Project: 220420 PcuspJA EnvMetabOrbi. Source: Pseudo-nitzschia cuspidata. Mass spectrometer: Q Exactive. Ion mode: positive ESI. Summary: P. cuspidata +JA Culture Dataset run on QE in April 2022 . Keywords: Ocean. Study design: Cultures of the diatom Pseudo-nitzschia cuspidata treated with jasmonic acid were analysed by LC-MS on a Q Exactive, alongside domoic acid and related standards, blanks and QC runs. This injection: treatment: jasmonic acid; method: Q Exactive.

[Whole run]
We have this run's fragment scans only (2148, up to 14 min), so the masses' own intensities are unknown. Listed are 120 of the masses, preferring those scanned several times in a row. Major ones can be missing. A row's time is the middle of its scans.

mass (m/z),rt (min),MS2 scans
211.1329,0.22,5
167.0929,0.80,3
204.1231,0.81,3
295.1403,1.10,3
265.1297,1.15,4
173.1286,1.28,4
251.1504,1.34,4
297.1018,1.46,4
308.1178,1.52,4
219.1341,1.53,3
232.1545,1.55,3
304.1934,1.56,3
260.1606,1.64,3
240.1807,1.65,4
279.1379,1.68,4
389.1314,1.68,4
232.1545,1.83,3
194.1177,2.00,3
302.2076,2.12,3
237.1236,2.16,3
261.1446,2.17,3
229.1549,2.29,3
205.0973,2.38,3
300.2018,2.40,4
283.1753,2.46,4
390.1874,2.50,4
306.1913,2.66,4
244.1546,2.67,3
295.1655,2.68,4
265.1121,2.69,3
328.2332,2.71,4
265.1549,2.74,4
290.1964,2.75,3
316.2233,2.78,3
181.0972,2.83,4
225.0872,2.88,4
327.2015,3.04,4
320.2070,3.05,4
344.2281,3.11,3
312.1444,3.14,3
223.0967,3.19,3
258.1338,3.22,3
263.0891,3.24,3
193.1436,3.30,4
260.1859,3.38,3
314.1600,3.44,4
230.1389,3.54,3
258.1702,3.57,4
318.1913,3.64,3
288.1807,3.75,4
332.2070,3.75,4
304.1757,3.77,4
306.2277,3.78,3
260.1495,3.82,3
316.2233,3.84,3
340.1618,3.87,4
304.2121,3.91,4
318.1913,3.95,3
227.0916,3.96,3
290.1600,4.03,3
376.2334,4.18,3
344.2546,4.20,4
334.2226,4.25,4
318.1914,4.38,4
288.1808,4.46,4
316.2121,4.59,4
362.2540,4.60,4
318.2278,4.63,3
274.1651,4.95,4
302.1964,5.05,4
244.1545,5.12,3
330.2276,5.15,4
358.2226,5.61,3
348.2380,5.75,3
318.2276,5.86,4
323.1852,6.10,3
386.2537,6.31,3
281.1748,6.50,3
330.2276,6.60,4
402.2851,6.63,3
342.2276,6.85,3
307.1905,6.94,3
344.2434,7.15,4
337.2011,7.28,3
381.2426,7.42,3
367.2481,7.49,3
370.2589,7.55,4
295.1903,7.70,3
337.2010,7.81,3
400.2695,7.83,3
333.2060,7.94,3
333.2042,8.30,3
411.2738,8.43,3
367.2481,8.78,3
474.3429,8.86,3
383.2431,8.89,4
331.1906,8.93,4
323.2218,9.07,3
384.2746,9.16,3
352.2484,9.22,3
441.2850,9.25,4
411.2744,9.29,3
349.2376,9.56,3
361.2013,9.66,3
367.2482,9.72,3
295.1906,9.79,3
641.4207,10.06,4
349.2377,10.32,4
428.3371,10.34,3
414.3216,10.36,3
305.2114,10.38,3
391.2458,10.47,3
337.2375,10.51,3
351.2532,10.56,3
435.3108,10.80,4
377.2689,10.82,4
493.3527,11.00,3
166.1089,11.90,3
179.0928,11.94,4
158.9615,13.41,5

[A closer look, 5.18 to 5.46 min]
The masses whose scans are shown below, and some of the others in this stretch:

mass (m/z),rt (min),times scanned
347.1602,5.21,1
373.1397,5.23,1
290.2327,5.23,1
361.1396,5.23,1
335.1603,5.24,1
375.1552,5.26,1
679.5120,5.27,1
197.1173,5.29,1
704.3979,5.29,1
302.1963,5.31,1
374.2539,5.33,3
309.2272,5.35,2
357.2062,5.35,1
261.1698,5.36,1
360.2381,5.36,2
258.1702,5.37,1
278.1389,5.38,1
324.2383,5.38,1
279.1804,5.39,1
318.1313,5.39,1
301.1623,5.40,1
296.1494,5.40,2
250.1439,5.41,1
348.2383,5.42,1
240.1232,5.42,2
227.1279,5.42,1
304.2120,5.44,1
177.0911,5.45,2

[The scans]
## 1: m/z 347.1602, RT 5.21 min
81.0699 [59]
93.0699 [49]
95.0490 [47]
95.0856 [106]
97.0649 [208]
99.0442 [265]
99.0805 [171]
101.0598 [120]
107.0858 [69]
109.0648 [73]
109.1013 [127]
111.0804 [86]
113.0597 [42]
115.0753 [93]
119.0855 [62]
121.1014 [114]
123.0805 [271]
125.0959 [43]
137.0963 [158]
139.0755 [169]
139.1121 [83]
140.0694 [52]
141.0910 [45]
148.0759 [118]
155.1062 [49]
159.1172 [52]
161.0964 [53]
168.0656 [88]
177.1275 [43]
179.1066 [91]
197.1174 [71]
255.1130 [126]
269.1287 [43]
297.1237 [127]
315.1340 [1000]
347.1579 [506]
Tentative formulas, best first: C18H23N2O5+, score 0.81. If right, neutral C18H22N2O5, [M+H]+. Under C18H23N2O5+: assigned product ions: 315.1340 C17H19N2O4+, 297.1237 C17H17N2O3+, 269.1287 C16H17N2O2+, 255.1130 C15H15N2O2+, 197.1174 C11H17O3+, 179.1066 C11H15O2+, 177.1275 C12H17O+, 168.0656 C8H10NO3+, 161.0964 C11H13O+, 159.1172 C12H15+, 155.1062 C9H15O2+, 148.0759 C9H10NO+, 141.0910 C8H13O2+, 139.1121 C9H15O+, 139.0755 C8H11O2+, 125.0959 C8H13O+, 119.0855 C9H11+, 115.0753 C6H11O2+, 113.0597 C6H9O2+, 111.0804 C7H11O+, 109.1013 C8H13+, 109.0648 C7H9O+, 107.0858 C8H11+, 101.0598 C5H9O2+, 99.0805 C6H11O+, 99.0442 C5H7O2+, 97.0649 C6H9O+, 95.0856 C7H11+, 95.0490 C6H7O+, 93.0699 C7H9+, 81.0699 C6H9+. Mass differences fit CH4O to 315.1340.

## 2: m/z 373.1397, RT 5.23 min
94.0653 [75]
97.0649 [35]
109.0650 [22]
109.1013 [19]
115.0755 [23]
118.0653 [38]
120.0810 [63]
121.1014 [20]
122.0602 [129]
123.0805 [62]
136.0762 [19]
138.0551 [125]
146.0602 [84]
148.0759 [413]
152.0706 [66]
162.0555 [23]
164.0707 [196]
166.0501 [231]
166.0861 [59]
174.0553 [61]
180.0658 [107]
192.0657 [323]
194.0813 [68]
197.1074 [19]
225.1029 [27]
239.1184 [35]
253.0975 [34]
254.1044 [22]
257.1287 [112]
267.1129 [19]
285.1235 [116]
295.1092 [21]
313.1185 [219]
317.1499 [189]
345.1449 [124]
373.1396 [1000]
Tentative composition C19H21N2O6+. Confidence 0.56.
Assigned peaks: 94.0653 C6H8N+; 97.0649 C6H9O+; 109.0650 C7H9O+; 109.1013 C8H13+; 115.0755 C6H11O2+; 118.0653 C8H8N+; 120.0810 C8H10N+; 122.0602 C7H8NO+; 136.0762 C8H10NO+; 138.0551 C7H8NO2+; 146.0602 C9H8NO+; 148.0759 C9H10NO+; 152.0706 C8H10NO2+; 162.0555 C9H8NO2+; 164.0707 C9H10NO2+; 166.0501 C8H8NO3+; 166.0861 C9H12NO2+; 174.0553 C10H8NO2+; 180.0658 C9H10NO3+; 192.0657 C10H10NO3+; 194.0813 C10H12NO3+; 197.1074 C13H13N2+; 225.1029 C14H13N2O+; 239.1184 C15H15N2O+; 253.0975 C15H13N2O2+; 257.1287 C15H17N2O2+; 267.1129 C16H15N2O2+; 285.1235 C16H17N2O3+ (C3H4O3 lost); 313.1185 C17H17N2O4+ (C2H4O2 lost); 317.1499 C17H21N2O4+ (C2O2 lost); 345.1449 C18H21N2O5+ (CO lost); 373.1396 C19H21N2O6+ precursor

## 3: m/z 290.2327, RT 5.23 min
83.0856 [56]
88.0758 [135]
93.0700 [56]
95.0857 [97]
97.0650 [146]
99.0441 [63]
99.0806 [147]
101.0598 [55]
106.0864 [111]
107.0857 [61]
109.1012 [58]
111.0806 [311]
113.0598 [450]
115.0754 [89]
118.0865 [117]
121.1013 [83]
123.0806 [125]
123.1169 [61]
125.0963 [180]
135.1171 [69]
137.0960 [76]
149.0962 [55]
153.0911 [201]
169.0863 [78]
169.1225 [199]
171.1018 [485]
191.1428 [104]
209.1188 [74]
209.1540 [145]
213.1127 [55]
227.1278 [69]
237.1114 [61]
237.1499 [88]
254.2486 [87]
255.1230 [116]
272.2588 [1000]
By mass alone: 118.0865 C5H12NO2+, 115.0754 C6H11O2+, 106.0864 C4H12NO2+, 101.0598 C5H9O2+, 99.0806 C6H11O+, 88.0758 C4H10NO+, 83.0856 C6H11+.

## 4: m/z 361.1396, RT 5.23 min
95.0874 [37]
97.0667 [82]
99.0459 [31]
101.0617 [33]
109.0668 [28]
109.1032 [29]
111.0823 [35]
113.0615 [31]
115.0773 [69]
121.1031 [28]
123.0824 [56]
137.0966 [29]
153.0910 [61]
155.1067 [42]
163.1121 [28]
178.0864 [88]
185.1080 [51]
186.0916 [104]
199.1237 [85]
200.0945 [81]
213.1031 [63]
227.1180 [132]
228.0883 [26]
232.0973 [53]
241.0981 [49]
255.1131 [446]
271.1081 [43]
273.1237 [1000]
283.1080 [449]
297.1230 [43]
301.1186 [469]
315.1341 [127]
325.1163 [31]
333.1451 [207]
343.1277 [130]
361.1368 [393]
C18H21N2O6+; most likely C18H20N2O6 as [M+H]+. No structure assigned. Confidence 0.94.
Structure candidates for C18H20N2O6 [M+H]+, most likely first: CC1=C(CCC(=O)O)C(=Cc2[nH]c(C=O)c(C)c2CCC(=O)O)NC1=O (in silico) 0.09; Cc1c(-c2[nH]c(C=O)c(CCC(=O)O)c2C)[nH]c(C=O)c1CCC(=O)O (in silico) 0.03; Cc1c(C=O)[nH]c(-c2[nH]c(C=O)c(C)c2CCC(=O)O)c1CCC(=O)O (in silico) 0.03; none of these 0.85
Assigned peaks: 153.0910 C9H13O2+; 155.1067 C9H15O2+; 178.0864 C10H12NO2+; 185.1080 C12H13N2+; 186.0916 C12H12NO+; 199.1237 C13H15N2+; 213.1031 C13H13N2O+; 227.1180 C14H15N2O+; 232.0973 C13H14NO3+; 241.0981 C14H13N2O2+; 255.1131 C15H15N2O2+; 271.1081 C15H15N2O3+ (C3H6O3 lost); 273.1237 C15H17N2O3+ (C3H4O3 lost); 283.1080 C16H15N2O3+ (C2H6O3 lost); 297.1230 C17H17N2O3+ (CH2O2 + H2O lost); 301.1186 C16H17N2O4+ (C2H4O2 lost); 315.1341 C17H19N2O4+ (CH2O2 lost); 333.1451 C17H21N2O5+ (CO lost); 361.1368 C18H21N2O6+ precursor

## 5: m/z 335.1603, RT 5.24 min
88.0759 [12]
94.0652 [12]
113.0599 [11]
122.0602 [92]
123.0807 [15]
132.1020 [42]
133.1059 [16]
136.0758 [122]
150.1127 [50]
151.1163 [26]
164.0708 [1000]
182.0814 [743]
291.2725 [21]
Ion formula C17H23N2O5+; adduct and structure open. Confidence 0.97.
Structure candidates for C17H22N2O5 [M+H]+, most likely first: CC(=O)c1c(C)[nH]c(C(=O)N2CC3COCCC3(C(=O)O)C2)c1C 0.18; none of these 0.82
Assigned peaks: 122.0602 C7H8NO+; 132.1020 C6H14NO2+; 136.0758 C8H10NO+; 150.1127 C6H16NO3+; 164.0708 C9H10NO2+; 182.0814 C9H12NO3+

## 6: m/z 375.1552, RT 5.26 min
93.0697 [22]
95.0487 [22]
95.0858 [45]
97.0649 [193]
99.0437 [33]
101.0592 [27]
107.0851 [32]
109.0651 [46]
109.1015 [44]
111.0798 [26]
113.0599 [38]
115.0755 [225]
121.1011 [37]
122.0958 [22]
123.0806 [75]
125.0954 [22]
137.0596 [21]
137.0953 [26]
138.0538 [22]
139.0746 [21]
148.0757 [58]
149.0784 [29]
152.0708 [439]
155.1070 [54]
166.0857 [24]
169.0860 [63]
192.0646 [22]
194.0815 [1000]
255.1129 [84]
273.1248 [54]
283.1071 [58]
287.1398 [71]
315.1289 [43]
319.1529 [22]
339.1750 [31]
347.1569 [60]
Ion C19H23N2O6+; neutral C19H22N2O6, RDBE 10; structure open.
Assigned peaks: 95.0858 C7H11+; 97.0649 C6H9O+; 109.0651 C7H9O+; 109.1015 C8H13+; 115.0755 C6H11O2+; 148.0757 C9H10NO+; 152.0708 C8H10NO2+; 155.1070 C9H15O2+; 169.0860 C9H13O3+; 194.0815 C10H12NO3+; 255.1129 C15H15N2O2+; 283.1071 C16H15N2O3+ (C3H8O3 lost); 287.1398 C16H19N2O3+ (C3H4O3 lost)

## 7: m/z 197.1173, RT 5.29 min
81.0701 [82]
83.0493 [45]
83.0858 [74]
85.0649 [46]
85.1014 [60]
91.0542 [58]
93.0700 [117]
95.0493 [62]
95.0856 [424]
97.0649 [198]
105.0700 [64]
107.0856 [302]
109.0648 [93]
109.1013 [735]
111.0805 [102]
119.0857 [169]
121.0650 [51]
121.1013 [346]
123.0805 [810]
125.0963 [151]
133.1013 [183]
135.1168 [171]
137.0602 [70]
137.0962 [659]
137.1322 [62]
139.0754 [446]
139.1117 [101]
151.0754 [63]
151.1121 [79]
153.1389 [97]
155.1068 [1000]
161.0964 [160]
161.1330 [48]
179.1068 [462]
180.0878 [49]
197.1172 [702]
Ion formula C11H17O3+; adduct and structure open. Confidence 0.99.
Assigned peaks: 81.0701 C6H9+; 83.0493 C5H7O+; 83.0858 C6H11+; 85.0649 C5H9O+; 85.1014 C6H13+; 91.0542 C7H7+; 93.0700 C7H9+; 95.0493 C6H7O+; 95.0856 C7H11+; 97.0649 C6H9O+; 105.0700 C8H9+ (C3H8O3 lost); 107.0856 C8H11+ (C3H6O3 lost); 109.0648 C7H9O+ (C4H8O2 lost); 109.1013 C8H13+ (C3H4O3 lost); 111.0805 C7H11O+ (C4H6O2 lost); 119.0857 C9H11+ (C2H6O3 lost); 121.0650 C8H9O+ (C3H8O2 lost); 125.0963 C8H13O+ (C3H4O2 lost); 135.1168 C10H15+ (CH2O3 lost); 137.0602 C8H9O2+ (C3H8O lost); 139.0754 C8H11O2+ (C3H6O lost); 139.1117 C9H15O+ (C2H2O2 lost); 151.0754 C9H11O2+ (C2H6O lost); 151.1121 C10H15O+ (CH2O2 lost); 155.1068 C9H15O2+ (C2H2O lost); 161.0964 C11H13O+ (2 H2O lost); 179.1068 C11H15O2+ (H2O lost); 197.1172 C11H17O3+ precursor

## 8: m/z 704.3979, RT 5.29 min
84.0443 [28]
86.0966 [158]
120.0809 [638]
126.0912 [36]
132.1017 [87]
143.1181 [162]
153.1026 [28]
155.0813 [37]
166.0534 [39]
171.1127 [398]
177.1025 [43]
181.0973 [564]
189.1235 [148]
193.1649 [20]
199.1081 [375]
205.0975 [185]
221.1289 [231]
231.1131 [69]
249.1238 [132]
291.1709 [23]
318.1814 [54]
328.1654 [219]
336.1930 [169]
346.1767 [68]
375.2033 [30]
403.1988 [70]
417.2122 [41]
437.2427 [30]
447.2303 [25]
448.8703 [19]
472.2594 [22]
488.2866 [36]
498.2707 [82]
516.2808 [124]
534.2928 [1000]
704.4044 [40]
Tentative composition C34H54N7O9+. Confidence 0.60.
Assigned peaks: 86.0966 C5H12N+; 120.0809 C8H10N+; 132.1017 C6H14NO2+; 143.1181 C7H15N2O+; 171.1127 C8H15N2O2+; 177.1025 C10H13N2O+; 181.0973 C9H13N2O2+; 189.1235 C8H17N2O3+; 199.1081 C9H15N2O3+; 205.0975 C11H13N2O2+; 221.1289 C12H17N2O2+; 231.1131 C13H15N2O2+; 249.1238 C13H17N2O3+; 318.1814 C17H24N3O3+; 328.1654 C18H22N3O3+; 346.1767 C18H24N3O4+; 403.1988 C20H27N4O5+; 417.2122 C20H33O9+; 516.2808 C26H38N5O6+; 534.2928 C26H40N5O7+; 704.4044 C34H54N7O9+ precursor

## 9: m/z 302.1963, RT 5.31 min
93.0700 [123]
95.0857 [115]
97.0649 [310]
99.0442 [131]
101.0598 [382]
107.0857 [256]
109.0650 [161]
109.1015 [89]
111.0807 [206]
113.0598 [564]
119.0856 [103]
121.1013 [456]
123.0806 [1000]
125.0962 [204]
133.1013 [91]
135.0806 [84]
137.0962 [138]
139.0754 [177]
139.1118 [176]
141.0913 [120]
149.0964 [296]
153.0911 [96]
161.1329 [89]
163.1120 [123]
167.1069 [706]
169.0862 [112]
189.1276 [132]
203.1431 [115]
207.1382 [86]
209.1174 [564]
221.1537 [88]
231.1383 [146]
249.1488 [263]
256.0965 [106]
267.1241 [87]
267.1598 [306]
Ion formula C15H28NO5+; adduct and structure open. Confidence 1.00.
Assigned peaks: 93.0700 C7H9+; 95.0857 C7H11+; 97.0649 C6H9O+; 99.0442 C5H7O2+; 101.0598 C5H9O2+; 107.0857 C8H11+; 109.0650 C7H9O+; 109.1015 C8H13+; 111.0807 C7H11O+; 113.0598 C6H9O2+; 119.0856 C9H11+; 125.0962 C8H13O+; 135.0806 C9H11O+; 139.0754 C8H11O2+; 139.1118 C9H15O+; 141.0913 C8H13O2+; 149.0964 C10H13O+; 153.0911 C9H13O2+; 161.1329 C12H17+; 163.1120 C11H15O+; 167.1069 C10H15O2+; 169.0862 C9H13O3+; 189.1276 C13H17O+; 203.1431 C14H19O+; 207.1382 C13H19O2+; 209.1174 C12H17O3+; 221.1537 C14H21O2+; 231.1383 C15H19O2+; 249.1488 C15H21O3+ (2 H2O + NH3 lost); 267.1598 C15H23O4+ (H2O + NH3 lost)

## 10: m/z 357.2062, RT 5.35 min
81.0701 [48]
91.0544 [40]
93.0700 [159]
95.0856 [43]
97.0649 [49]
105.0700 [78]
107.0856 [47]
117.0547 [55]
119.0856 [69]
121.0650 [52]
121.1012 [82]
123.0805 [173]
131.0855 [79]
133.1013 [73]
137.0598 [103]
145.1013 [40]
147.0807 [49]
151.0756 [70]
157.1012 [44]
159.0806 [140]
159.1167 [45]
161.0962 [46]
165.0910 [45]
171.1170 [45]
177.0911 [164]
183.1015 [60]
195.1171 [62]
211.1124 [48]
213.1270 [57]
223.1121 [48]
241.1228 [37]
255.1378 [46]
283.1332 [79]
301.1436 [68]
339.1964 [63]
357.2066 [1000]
Ion formula C22H29O4+; adduct and structure open. Confidence 1.00.
Assigned peaks: 81.0701 C6H9+; 91.0544 C7H7+; 93.0700 C7H9+; 95.0856 C7H11+; 97.0649 C6H9O+; 105.0700 C8H9+; 107.0856 C8H11+; 117.0547 C5H9O3+; 119.0856 C9H11+; 121.0650 C8H9O+; 131.0855 C10H11+; 137.0598 C8H9O2+; 145.1013 C11H13+; 147.0807 C10H11O+; 151.0756 C9H11O2+; 157.1012 C12H13+; 159.0806 C11H11O+; 159.1167 C12H15+; 161.0962 C11H13O+; 165.0910 C10H13O2+; 171.1170 C13H15+; 177.0911 C11H13O2+; 183.1015 C10H15O3+; 195.1171 C15H15+; 211.1124 C15H15O+; 213.1270 C15H17O+; 223.1121 C16H15O+; 241.1228 C16H17O2+; 255.1378 C17H19O2+; 283.1332 C18H19O3+ (C4H10O lost); 301.1436 C18H21O4+ (C4H8 lost); 339.1964 C22H27O3+ (H2O lost); 357.2066 C22H29O4+ precursor

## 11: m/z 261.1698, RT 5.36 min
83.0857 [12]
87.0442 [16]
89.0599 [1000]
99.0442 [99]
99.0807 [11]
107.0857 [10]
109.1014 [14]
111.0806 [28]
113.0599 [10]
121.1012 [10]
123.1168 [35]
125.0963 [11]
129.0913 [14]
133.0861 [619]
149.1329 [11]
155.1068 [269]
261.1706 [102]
Ion formula C13H25O5+; adduct and structure open. Confidence 0.99.
Assigned peaks: 89.0599 C4H9O2+; 99.0442 C5H7O2+; 155.1068 C9H15O2+; 261.1706 C13H25O5+ precursor

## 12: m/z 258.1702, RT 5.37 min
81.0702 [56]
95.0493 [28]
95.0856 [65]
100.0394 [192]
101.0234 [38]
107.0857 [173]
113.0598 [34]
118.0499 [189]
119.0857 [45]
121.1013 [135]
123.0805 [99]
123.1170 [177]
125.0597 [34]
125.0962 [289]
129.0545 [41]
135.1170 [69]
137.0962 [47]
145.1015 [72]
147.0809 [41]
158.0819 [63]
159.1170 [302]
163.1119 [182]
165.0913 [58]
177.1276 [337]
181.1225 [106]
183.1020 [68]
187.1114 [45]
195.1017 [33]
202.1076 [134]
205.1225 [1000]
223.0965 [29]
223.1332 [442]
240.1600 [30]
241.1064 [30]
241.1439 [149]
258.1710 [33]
Ion formula C13H24NO4+; adduct and structure open. Confidence 1.00.
Assigned peaks: 81.0702 C6H9+; 95.0856 C7H11+; 107.0857 C8H11+; 119.0857 C9H11+; 123.1170 C9H15+; 125.0962 C8H13O+; 129.0545 C6H9O3+; 135.1170 C10H15+; 145.1015 C11H13+; 147.0809 C10H11O+; 158.0819 C7H12NO3+; 159.1170 C12H15+; 163.1119 C11H15O+; 165.0913 C10H13O2+; 177.1276 C12H17O+; 181.1225 C11H17O2+ (C2H7NO2 lost); 183.1020 C10H15O3+ (C3H9NO lost); 187.1114 C13H15O+; 202.1076 C9H16NO4+ (C4H8 lost); 205.1225 C13H17O2+ (2 H2O + NH3 lost); 223.1332 C13H19O3+ (H2O + NH3 lost); 241.1439 C13H21O4+ (NH3 lost); 258.1710 C13H24NO4+ precursor

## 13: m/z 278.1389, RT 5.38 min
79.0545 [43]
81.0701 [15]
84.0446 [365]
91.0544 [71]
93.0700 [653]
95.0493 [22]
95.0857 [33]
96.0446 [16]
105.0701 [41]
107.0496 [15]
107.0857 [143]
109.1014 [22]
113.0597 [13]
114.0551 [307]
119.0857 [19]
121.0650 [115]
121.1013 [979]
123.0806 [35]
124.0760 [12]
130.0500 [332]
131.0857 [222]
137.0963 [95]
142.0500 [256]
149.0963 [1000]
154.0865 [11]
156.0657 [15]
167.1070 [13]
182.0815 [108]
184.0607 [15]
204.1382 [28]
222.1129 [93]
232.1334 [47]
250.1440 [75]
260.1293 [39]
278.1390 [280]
Ion formula C15H20NO4+; adduct and structure open. Confidence 1.00.
Assigned peaks: 79.0545 C6H7+; 84.0446 C4H6NO+; 91.0544 C7H7+; 93.0700 C7H9+; 105.0701 C8H9+; 107.0857 C8H11+; 114.0551 C5H8NO2+; 121.0650 C8H9O+; 130.0500 C5H8NO3+; 131.0857 C10H11+; 142.0500 C6H8NO3+; 149.0963 C10H13O+; 182.0815 C9H12NO3+ (C6H8O lost); 222.1129 C12H16NO3+ (C3H4O lost); 232.1334 C14H18NO2+ (CH2O2 lost); 250.1440 C14H20NO3+ (CO lost); 278.1390 C15H20NO4+ precursor

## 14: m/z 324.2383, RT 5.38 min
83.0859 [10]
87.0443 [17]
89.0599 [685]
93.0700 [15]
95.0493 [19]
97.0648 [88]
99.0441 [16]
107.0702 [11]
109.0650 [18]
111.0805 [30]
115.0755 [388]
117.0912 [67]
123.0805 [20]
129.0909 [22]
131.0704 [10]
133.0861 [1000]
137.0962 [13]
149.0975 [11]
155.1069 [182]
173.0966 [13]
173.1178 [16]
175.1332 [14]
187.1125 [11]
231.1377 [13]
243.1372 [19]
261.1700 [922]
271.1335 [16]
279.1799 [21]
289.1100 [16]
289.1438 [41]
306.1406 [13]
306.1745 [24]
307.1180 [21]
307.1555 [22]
Tentative composition C15H34NO6+. Confidence 0.85.
Assigned peaks: 89.0599 C4H9O2+; 97.0648 C6H9O+; 115.0755 C6H11O2+; 117.0912 C6H13O2+; 155.1069 C9H15O2+; 261.1700 C13H25O5+

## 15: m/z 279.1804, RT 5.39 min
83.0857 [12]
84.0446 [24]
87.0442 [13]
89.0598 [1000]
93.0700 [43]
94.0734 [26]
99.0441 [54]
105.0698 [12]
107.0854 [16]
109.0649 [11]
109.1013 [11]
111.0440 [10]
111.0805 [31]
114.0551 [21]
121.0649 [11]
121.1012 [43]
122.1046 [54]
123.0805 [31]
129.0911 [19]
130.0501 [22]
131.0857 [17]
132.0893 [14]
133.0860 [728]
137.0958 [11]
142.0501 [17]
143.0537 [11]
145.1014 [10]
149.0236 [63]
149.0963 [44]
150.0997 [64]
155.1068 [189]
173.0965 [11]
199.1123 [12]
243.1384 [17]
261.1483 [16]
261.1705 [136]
C13H27O6+; most likely C13H26O6 as [M+H]+. No structure assigned. Confidence 0.92.
Assigned peaks: 89.0598 C4H9O2+; 93.0700 C7H9+; 99.0441 C5H7O2+; 149.0963 C10H13O+; 261.1705 C13H25O5+ (H2O lost)

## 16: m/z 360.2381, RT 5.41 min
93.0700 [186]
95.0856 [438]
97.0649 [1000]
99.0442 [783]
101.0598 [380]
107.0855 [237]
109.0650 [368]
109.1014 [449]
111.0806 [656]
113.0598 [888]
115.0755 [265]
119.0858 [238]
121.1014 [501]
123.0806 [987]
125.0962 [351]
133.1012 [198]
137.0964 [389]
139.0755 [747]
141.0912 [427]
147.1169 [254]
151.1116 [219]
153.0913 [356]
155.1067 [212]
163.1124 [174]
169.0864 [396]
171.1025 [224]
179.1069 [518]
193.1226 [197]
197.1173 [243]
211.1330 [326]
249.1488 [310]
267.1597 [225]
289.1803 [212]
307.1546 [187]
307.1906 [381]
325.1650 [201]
C18H34NO6+; most likely C18H30O6 as [M+NH4]+. No structure assigned. Confidence 0.97.
Assigned peaks: 93.0700 C7H9+; 95.0856 C7H11+; 97.0649 C6H9O+; 99.0442 C5H7O2+; 101.0598 C5H9O2+; 107.0855 C8H11+; 109.0650 C7H9O+; 109.1014 C8H13+; 111.0806 C7H11O+; 113.0598 C6H9O2+; 115.0755 C6H11O2+; 119.0858 C9H11+; 125.0962 C8H13O+; 139.0755 C8H11O2+; 141.0912 C8H13O2+; 147.1169 C11H15+; 151.1116 C10H15O+; 153.0913 C9H13O2+; 155.1067 C9H15O2+; 163.1124 C11H15O+; 169.0864 C9H13O3+; 171.1025 C9H15O3+; 179.1069 C11H15O2+; 193.1226 C12H17O2+; 197.1173 C11H17O3+; 211.1330 C12H19O3+; 249.1488 C15H21O3+; 267.1597 C15H23O4+; 289.1803 C18H25O3+; 307.1906 C18H27O4+ (2 H2O + NH3 lost)

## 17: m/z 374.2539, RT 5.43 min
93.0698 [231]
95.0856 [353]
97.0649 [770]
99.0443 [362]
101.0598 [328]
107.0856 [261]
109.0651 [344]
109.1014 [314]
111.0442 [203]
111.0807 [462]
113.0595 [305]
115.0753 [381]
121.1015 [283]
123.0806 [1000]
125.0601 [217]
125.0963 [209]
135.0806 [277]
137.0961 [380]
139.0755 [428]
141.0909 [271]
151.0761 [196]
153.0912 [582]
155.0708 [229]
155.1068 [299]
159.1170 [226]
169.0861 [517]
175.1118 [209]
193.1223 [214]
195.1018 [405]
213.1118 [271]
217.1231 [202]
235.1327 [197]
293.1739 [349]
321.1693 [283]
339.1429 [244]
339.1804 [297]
C19H36NO6+; most likely C19H32O6 as [M+NH4]+. No structure assigned. Confidence 0.92.
Assigned peaks: 93.0698 C7H9+; 95.0856 C7H11+; 97.0649 C6H9O+; 99.0443 C5H7O2+; 101.0598 C5H9O2+; 107.0856 C8H11+; 109.0651 C7H9O+; 109.1014 C8H13+; 111.0442 C6H7O2+; 111.0807 C7H11O+; 113.0595 C6H9O2+; 115.0753 C6H11O2+; 125.0601 C7H9O2+; 125.0963 C8H13O+; 135.0806 C9H11O+; 139.0755 C8H11O2+; 141.0909 C8H13O2+; 151.0761 C9H11O2+; 153.0912 C9H13O2+; 155.0708 C8H11O3+; 155.1068 C9H15O2+; 159.1170 C12H15+; 169.0861 C9H13O3+; 175.1118 C12H15O+; 193.1223 C12H17O2+; 195.1018 C11H15O3+; 213.1118 C11H17O4+

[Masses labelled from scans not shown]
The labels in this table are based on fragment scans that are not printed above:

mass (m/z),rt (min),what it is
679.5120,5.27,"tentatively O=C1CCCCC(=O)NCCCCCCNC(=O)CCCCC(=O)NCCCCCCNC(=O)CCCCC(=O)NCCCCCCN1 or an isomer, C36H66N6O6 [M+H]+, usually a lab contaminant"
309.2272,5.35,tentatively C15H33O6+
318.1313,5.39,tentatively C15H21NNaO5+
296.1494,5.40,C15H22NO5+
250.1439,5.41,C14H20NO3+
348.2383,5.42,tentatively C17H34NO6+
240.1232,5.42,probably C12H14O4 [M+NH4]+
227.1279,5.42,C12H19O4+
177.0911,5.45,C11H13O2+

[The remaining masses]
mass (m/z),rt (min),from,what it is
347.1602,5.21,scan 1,no label
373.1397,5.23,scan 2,tentatively C19H21N2O6+
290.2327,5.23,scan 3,no label
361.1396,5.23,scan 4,probably C18H20N2O6 [M+H]+
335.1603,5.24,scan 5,C17H23N2O5+
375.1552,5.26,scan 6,C19H23N2O6+
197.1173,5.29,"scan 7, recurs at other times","C11H17O3+ (perhaps background, or a peak's tail)"
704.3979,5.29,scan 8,tentatively C34H54N7O9+
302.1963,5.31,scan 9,C15H28NO5+
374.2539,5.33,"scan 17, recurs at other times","probably C19H32O6 [M+NH4]+ (perhaps background, or a peak's tail)"
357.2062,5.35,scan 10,C22H29O4+
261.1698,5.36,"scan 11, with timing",probably [M+H-H2O]+ of the molecule that gives 279.1804 (C13H26O6)
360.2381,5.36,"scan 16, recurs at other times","probably C18H30O6 [M+NH4]+ (perhaps background, or a peak's tail)"
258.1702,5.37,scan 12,C13H24NO4+
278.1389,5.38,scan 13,C15H20NO4+
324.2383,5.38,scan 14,tentatively C15H34NO6+
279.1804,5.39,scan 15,probably C13H26O6 [M+H]+
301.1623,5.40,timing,probably [M+Na]+ of the molecule that gives 279.1804 (C13H26O6)
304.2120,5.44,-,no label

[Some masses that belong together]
- At 5.39 min, 3 masses probably come from one molecule, C13H26O6: 279.1804 [M+H]+, 301.1623 [M+Na]+ and 261.1698 [M+H-H2O]+.